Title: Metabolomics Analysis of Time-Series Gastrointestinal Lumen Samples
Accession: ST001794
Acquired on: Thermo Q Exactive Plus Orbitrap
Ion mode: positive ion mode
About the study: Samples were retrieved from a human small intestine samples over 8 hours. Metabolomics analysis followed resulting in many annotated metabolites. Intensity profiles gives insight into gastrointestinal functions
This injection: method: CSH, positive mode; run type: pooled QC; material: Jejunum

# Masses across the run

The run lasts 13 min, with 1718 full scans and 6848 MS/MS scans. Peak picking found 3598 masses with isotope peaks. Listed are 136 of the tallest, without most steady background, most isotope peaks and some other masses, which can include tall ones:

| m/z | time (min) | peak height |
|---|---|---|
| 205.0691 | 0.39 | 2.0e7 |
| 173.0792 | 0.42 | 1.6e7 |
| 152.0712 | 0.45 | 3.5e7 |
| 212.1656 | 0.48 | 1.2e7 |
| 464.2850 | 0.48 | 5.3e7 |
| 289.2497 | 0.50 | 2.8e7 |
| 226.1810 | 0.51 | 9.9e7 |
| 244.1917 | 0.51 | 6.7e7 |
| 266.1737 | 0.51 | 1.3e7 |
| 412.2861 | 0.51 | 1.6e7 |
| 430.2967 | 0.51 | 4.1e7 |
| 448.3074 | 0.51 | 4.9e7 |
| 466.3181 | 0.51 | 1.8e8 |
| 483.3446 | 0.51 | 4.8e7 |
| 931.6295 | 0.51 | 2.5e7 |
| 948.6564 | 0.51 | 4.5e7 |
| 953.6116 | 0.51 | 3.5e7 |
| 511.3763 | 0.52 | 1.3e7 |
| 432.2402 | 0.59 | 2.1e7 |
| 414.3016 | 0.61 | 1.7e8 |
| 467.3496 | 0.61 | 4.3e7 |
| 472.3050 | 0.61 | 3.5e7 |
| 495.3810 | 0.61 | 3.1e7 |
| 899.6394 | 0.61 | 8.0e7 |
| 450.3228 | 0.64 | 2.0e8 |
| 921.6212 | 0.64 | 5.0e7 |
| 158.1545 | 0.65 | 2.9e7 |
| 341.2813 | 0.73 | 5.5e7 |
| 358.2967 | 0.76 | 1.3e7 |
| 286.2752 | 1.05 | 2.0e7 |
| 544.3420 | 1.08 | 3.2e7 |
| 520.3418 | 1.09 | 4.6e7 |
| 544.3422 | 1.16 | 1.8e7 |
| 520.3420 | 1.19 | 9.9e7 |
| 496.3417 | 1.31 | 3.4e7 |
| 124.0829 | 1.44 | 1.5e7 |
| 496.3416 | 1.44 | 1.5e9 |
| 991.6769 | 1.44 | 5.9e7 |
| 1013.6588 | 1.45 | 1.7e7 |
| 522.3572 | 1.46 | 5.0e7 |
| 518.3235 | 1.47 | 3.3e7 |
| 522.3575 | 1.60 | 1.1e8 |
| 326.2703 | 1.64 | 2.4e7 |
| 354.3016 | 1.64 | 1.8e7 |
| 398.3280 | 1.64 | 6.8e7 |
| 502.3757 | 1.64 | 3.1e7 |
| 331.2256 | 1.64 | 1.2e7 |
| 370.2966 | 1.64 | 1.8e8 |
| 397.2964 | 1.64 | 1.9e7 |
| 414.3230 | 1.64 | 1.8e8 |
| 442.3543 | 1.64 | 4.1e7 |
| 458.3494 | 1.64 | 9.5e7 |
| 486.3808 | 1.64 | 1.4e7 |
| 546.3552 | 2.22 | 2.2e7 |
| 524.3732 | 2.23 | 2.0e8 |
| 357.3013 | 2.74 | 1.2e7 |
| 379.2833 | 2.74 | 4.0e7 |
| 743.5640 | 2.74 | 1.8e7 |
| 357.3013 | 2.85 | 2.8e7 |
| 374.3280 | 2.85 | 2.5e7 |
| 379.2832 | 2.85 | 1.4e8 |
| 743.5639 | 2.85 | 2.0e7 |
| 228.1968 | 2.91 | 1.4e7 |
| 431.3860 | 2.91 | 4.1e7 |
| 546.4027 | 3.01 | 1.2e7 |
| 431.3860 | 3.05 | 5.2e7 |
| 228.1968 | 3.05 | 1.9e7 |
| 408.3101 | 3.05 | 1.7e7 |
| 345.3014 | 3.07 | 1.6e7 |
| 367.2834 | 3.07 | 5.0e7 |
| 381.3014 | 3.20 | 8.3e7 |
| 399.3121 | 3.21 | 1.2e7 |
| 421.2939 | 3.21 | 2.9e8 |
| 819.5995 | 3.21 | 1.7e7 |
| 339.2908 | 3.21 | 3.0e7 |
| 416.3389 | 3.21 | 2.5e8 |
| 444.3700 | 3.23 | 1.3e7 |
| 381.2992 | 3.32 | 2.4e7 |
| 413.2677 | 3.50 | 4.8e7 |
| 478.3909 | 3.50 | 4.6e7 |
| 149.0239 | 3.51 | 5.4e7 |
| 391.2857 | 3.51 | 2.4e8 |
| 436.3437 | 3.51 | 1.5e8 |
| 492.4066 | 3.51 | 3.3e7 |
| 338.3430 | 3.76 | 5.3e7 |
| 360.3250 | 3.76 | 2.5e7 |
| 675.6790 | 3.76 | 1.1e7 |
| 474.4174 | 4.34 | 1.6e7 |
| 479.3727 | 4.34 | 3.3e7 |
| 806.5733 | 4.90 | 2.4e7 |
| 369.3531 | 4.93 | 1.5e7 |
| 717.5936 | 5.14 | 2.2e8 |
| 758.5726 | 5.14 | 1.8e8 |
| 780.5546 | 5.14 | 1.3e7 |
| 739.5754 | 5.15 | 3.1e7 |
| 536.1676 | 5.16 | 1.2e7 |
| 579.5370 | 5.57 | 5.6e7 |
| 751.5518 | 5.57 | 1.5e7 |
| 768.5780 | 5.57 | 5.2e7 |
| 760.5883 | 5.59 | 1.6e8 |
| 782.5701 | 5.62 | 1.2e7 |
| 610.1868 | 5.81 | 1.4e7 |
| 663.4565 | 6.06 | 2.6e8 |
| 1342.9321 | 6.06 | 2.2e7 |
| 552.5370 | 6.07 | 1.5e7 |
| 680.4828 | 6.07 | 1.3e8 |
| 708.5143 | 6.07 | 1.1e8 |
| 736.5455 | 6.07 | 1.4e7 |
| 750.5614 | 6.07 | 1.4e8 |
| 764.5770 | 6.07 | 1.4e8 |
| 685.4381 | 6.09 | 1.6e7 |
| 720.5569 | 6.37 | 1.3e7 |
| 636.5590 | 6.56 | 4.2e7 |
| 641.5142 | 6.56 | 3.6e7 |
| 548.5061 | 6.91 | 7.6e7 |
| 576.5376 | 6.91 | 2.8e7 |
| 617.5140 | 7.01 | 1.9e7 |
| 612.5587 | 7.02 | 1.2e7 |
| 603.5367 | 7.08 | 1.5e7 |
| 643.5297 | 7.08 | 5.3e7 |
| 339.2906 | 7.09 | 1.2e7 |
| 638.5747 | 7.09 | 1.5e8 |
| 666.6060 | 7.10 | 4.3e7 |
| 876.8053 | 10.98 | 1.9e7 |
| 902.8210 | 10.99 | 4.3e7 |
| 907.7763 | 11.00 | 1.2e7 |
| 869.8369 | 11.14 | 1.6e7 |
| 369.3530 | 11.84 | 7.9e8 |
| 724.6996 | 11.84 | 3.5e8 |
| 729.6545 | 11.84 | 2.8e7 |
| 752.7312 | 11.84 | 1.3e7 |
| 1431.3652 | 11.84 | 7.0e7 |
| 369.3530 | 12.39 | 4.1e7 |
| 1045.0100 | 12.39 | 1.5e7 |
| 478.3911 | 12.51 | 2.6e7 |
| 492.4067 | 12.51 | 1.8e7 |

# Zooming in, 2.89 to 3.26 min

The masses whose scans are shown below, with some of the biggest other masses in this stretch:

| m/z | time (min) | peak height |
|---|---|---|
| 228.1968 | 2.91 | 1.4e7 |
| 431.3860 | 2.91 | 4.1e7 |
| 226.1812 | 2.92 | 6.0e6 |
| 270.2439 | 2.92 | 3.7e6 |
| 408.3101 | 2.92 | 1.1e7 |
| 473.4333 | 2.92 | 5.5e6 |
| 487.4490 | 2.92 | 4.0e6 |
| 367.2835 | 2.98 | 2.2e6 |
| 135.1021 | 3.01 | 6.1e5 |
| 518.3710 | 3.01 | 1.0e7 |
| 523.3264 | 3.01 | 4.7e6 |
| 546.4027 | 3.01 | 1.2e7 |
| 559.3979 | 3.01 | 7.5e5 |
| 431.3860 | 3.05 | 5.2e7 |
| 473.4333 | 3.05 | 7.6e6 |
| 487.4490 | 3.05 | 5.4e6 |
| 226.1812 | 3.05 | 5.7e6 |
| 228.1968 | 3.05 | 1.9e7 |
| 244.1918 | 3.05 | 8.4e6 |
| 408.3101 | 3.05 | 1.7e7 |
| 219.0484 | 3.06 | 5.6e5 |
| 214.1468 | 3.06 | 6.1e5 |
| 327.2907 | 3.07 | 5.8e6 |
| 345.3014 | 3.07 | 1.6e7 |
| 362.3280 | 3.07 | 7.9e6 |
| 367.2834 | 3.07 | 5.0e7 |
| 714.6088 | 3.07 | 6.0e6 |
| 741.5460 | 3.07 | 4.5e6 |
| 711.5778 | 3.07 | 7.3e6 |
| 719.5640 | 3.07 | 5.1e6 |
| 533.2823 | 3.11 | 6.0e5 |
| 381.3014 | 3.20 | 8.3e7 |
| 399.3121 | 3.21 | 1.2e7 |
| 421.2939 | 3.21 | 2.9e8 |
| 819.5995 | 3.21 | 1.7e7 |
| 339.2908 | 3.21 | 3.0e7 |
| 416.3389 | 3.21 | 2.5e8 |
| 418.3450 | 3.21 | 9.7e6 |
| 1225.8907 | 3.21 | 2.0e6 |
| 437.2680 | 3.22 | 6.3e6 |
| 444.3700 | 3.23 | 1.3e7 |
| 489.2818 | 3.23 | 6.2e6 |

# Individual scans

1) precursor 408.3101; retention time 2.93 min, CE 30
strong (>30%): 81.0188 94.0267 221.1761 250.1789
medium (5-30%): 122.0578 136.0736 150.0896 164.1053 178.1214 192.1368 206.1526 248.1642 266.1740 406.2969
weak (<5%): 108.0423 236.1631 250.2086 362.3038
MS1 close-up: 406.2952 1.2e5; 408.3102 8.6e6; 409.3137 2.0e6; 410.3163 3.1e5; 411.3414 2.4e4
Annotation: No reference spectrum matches. Formula candidates: C22H43NNaO4+, score 0.64. If right, neutral C22H43NO4, [M+Na]+. Assuming C22H43NNaO4+: assigned product ions: 266.1740 C13H25NNaO3+, 250.1789 C13H25NNaO2+, 236.1631 C12H23NNaO2+, 221.1761 C11H25O4+, 206.1526 C11H21NNaO+, 192.1368 C10H19NNaO+, 178.1214 C9H17NNaO+, 164.1053 C8H15NNaO+, 150.0896 C7H13NNaO+, 136.0736 C6H11NNaO+, 122.0578 C5H9NNaO+, 108.0423 C4H7NNaO+, 94.0267 C3H5NNaO+.

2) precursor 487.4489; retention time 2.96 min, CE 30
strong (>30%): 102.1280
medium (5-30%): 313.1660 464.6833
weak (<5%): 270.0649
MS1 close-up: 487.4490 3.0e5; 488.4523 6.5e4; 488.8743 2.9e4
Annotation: Best ion formula, uncertain: C28H59N2O4+.
Peak assignments: m/z 102.1280 C6H16N+

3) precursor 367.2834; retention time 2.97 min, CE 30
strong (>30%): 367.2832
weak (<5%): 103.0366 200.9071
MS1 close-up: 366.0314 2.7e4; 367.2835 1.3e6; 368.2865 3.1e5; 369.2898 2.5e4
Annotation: Composition C20H40NaO4+; not identified further. Another ion of the same compound would help confirm this.

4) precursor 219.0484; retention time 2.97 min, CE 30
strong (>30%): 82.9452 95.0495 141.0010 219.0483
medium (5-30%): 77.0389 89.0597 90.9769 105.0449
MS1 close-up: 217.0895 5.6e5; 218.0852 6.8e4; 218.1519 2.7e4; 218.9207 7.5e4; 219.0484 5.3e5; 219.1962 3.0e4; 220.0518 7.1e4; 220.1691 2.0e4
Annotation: [M+H]+ of C12H10O2S, probably Diphenylsulfone, O=S(=O)(c1ccccc1)c1ccccc1.
Peak assignments: m/z 219.0483 precursor; m/z 141.0010 C6H5O2S+ (*S(=O)(=O)c1ccccc1); m/z 95.0495 C6H7O+; m/z 77.0389 C6H5+ phenyl
Chance of each structure for C12H10O2S [M+H]+: 87% Diphenylsulfone, O=S(=O)(c1ccccc1)c1ccccc1; 13% none of these

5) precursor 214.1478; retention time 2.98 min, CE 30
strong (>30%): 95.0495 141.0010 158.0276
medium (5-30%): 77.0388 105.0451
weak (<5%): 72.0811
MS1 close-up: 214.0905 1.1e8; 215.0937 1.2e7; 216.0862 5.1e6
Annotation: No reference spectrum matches. No formula scored well. The spectrum may be mixed.

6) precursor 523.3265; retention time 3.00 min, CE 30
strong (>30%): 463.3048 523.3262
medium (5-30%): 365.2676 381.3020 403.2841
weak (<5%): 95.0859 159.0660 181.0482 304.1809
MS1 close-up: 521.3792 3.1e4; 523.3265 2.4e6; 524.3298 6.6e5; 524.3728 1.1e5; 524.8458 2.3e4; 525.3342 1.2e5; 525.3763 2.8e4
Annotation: Likely formula C27H48O8 ([M+Na]+, ion C27H48NaO8+).
Peak assignments: m/z 523.3262 precursor; m/z 463.3048 C25H44NaO6+ (loss of C2H4O2); m/z 403.2841 C23H40NaO4+; m/z 381.3020 C23H41O4+; m/z 365.2676 C20H38NaO4+; m/z 181.0482 C7H10NaO4+

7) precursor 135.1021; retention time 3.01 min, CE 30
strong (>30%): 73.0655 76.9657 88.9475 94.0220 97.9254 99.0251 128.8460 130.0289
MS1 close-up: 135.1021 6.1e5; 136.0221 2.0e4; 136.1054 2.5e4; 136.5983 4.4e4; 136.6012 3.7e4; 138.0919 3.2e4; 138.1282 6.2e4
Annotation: Likely formula C6H14O3 ([M+H]+, ion C6H15O3+). Much of the strong signal is not assigned to this ion.

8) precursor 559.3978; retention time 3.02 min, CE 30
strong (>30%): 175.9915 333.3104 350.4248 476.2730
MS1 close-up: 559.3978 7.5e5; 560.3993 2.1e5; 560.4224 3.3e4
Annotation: Composition C29H55N2O8+; not identified further. Another ion of the same compound would help confirm this. Much of the strong signal is not assigned to this ion.

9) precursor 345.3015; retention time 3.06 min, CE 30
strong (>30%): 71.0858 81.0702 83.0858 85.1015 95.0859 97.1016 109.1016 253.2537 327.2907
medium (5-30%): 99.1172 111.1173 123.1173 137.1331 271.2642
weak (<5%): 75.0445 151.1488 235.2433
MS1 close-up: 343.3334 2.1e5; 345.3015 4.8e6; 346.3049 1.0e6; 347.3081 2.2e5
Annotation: Likely the lipid MG 17:0 (C20H40O4, [M+H]+).
Peak assignments: m/z 327.2907 C20H39O3+ (loss of H2O); m/z 271.2642 C17H35O2+ (loss of C3H6O2); m/z 253.2537 C17H33O+ (loss of C3H8O3); m/z 235.2433 C17H31+; m/z 137.1331 C10H17+; m/z 123.1173 C9H15+; m/z 111.1173 C8H15+; m/z 109.1016 C8H13+; m/z 99.1172 C7H15+; m/z 97.1016 C7H13+; m/z 95.0859 C7H11+; m/z 85.1015 C6H13+; m/z 83.0858 C6H11+; m/z 81.0702 C6H9+; m/z 75.0445 C3H7O2+; m/z 71.0858 C5H11+

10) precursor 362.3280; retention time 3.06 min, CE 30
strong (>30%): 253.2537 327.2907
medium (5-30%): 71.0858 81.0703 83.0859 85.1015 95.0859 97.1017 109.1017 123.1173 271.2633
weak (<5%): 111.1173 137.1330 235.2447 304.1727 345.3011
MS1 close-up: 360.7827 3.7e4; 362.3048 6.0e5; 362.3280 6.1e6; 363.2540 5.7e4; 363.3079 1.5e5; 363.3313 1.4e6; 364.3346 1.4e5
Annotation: Appears at about the same time as scan 9, and together they fit one molecule, C20H40O4, as [M+H]+ there and [M+NH4]+ here. Likely the lipid MG 17:0 (C20H40O4, [M+NH4]+).
Peak assignments: m/z 327.2907 C20H39O3+ (loss of H2O + NH3); m/z 271.2633 C17H35O2+ (loss of C3H9NO2); m/z 253.2537 C17H33O+; m/z 123.1173 C9H15+; m/z 111.1173 C8H15+; m/z 109.1017 C8H13+; m/z 97.1017 C7H13+; m/z 95.0859 C7H11+; m/z 85.1015 C6H13+; m/z 83.0859 C6H11+; m/z 81.0703 C6H9+; m/z 71.0858 C5H11+

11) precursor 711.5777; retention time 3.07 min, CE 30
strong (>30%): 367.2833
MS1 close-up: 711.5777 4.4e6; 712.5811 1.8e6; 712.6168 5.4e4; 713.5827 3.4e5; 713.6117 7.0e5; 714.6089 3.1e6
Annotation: Comes out with scan 9, and the two masses fit one molecule, C20H40O4, as [M+H]+ there and [2M+Na]+ here. Likely the lipid MG 17:0 (C20H40O4, [2M+Na]+). Another ion of the same compound would help confirm this.
Peak assignments: m/z 367.2833 C20H40NaO4+

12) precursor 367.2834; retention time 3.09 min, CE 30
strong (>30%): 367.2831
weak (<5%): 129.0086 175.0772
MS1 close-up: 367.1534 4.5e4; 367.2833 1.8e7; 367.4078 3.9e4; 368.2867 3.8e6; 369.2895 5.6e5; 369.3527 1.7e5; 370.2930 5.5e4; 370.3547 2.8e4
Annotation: Comes out with scan 9, and the two masses fit one molecule, C20H40O4, as [M+H]+ there and [M+Na]+ here. That would make the ion C20H40NaO4+.

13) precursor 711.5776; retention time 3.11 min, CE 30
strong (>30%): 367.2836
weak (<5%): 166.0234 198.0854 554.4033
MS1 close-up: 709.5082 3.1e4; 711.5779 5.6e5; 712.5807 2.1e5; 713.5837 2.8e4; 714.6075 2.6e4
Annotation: Comes out with scan 9, and the two masses fit one molecule, C20H40O4, as [M+H]+ there and [2M+Na]+ here. Tentatively the lipid MG 17:0 (C20H40O4, [2M+Na]+). Another ion of the same compound would help confirm this.
Peak assignments: m/z 367.2836 C20H40NaO4+

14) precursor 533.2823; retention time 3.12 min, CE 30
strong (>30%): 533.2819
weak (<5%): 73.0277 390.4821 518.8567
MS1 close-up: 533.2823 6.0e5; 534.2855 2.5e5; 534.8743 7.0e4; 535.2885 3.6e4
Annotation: Best ion formula, uncertain: C35H37N2O3+. A better scan would help confirm this.

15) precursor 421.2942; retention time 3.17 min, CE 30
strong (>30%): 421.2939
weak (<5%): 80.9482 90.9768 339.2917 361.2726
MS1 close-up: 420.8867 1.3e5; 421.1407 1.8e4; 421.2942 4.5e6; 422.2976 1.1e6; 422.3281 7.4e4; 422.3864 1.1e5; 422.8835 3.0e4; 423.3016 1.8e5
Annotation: Best ion formula, uncertain: C23H42NaO5+.

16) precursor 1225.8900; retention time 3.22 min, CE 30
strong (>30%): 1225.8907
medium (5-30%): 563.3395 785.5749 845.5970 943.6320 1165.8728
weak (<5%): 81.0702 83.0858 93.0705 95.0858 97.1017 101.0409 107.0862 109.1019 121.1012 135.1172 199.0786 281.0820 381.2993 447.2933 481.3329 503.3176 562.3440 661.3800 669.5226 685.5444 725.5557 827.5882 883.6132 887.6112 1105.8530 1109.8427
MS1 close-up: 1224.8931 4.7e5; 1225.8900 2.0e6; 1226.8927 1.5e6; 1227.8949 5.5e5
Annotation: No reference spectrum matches. No formula scored well. Fragments with one fitting formula: 135.1172 C10H15+, 121.1012 C9H13+, 109.1019 C8H13+, 97.1017 C7H13+, 95.0858 C7H11+, 93.0705 C7H9+, 83.0858 C6H11+, 81.0702 C6H9+.

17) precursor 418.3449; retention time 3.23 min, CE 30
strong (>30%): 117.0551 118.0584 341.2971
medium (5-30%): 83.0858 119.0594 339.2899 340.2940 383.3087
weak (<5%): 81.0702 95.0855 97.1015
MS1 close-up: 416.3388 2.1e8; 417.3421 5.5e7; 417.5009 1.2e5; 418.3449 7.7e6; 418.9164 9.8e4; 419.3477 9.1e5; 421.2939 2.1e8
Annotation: Composition C23H46NO5+; not identified further. The selected precursor is its M+2 isotope peak.

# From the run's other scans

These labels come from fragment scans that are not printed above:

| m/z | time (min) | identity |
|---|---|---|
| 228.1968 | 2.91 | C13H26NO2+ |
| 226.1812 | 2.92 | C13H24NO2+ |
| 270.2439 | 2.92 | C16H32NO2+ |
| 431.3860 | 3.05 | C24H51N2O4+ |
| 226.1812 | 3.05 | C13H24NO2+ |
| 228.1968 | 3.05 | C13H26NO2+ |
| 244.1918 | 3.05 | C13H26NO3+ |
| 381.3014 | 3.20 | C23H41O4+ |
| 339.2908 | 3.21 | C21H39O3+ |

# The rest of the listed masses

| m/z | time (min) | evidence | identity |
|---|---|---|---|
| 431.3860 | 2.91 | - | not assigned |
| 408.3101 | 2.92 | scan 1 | not assigned |
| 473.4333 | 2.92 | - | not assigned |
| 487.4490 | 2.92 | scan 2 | tentatively C28H59N2O4+ |
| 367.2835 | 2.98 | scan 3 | probably C20H40NaO4+ |
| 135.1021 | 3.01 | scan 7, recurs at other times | probably C6H14O3 [M+H]+ (the spectrum may be mixed) (perhaps background, or a peak's tail) |
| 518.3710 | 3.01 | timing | probably [M+NH4]+ of the molecule that gives 523.3264 (C27H48O8) |
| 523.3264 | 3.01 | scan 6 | probably C27H48O8 [M+Na]+ |
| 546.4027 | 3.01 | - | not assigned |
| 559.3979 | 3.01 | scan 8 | probably C29H55N2O8+ (the spectrum may be mixed) |
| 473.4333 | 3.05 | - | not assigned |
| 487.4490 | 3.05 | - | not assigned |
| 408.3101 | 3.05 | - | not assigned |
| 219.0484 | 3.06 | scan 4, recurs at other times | likely Diphenylsulfone, C12H10O2S [M+H]+, usually a lab contaminant (perhaps background, or a peak's tail) |
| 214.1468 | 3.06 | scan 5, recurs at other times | not assigned (perhaps background, or a peak's tail) |
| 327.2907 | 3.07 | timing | probably [M+H-H2O]+ of the molecule that gives 345.3014 (likely MG 17:0) |
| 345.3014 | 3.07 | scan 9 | likely MG 17:0, C20H40O4 [M+H]+ |
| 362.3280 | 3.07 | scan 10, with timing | probably [M+NH4]+ of the molecule that gives 345.3014 (likely MG 17:0) |
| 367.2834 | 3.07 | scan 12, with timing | probably [M+Na]+ of the molecule that gives 345.3014 (likely MG 17:0) |
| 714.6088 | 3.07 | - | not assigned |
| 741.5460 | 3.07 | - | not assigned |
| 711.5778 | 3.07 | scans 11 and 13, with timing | probably [2M+Na]+ of the molecule that gives 345.3014 (likely MG 17:0) |
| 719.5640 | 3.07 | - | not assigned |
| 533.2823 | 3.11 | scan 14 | tentatively C35H37N2O3+ |
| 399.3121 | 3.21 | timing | probably [M+H]+ of the molecule that gives 421.2939 (tentatively C23H42O5) |
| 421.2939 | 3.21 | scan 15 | tentatively C23H42NaO5+, which with 399.3121, 416.3389, 437.2680 and 819.5995 fits [M+Na]+ of C23H42O5 |
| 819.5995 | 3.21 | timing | probably [2M+Na]+ of the molecule that gives 421.2939 (tentatively C23H42O5) |
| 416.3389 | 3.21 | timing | probably [M+NH4]+ of the molecule that gives 421.2939 (tentatively C23H42O5) |
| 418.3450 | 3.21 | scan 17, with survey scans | probably an isotope peak of 416.3389 |
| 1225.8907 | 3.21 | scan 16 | not assigned |
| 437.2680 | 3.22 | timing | probably [M+K]+ of the molecule that gives 421.2939 (tentatively C23H42O5) |
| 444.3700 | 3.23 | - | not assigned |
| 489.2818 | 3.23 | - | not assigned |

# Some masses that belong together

- At 3.01 min, 2 masses probably come from one molecule, C27H48O8: 523.3264 [M+Na]+ and 518.3710 [M+NH4]+.
- At 3.07 min, 5 masses probably come from one molecule, likely MG 17:0 (C20H40O4): 345.3014 [M+H]+, 367.2834 [M+Na]+, 362.3280 [M+NH4]+, 327.2907 [M+H-H2O]+ and 711.5778 [2M+Na]+.
- At 3.21 min, 5 masses probably come from one molecule, C23H42O5: 421.2939 [M+Na]+, 399.3121 [M+H]+, 416.3389 [M+NH4]+, 437.2680 [M+K]+ and 819.5995 [2M+Na]+.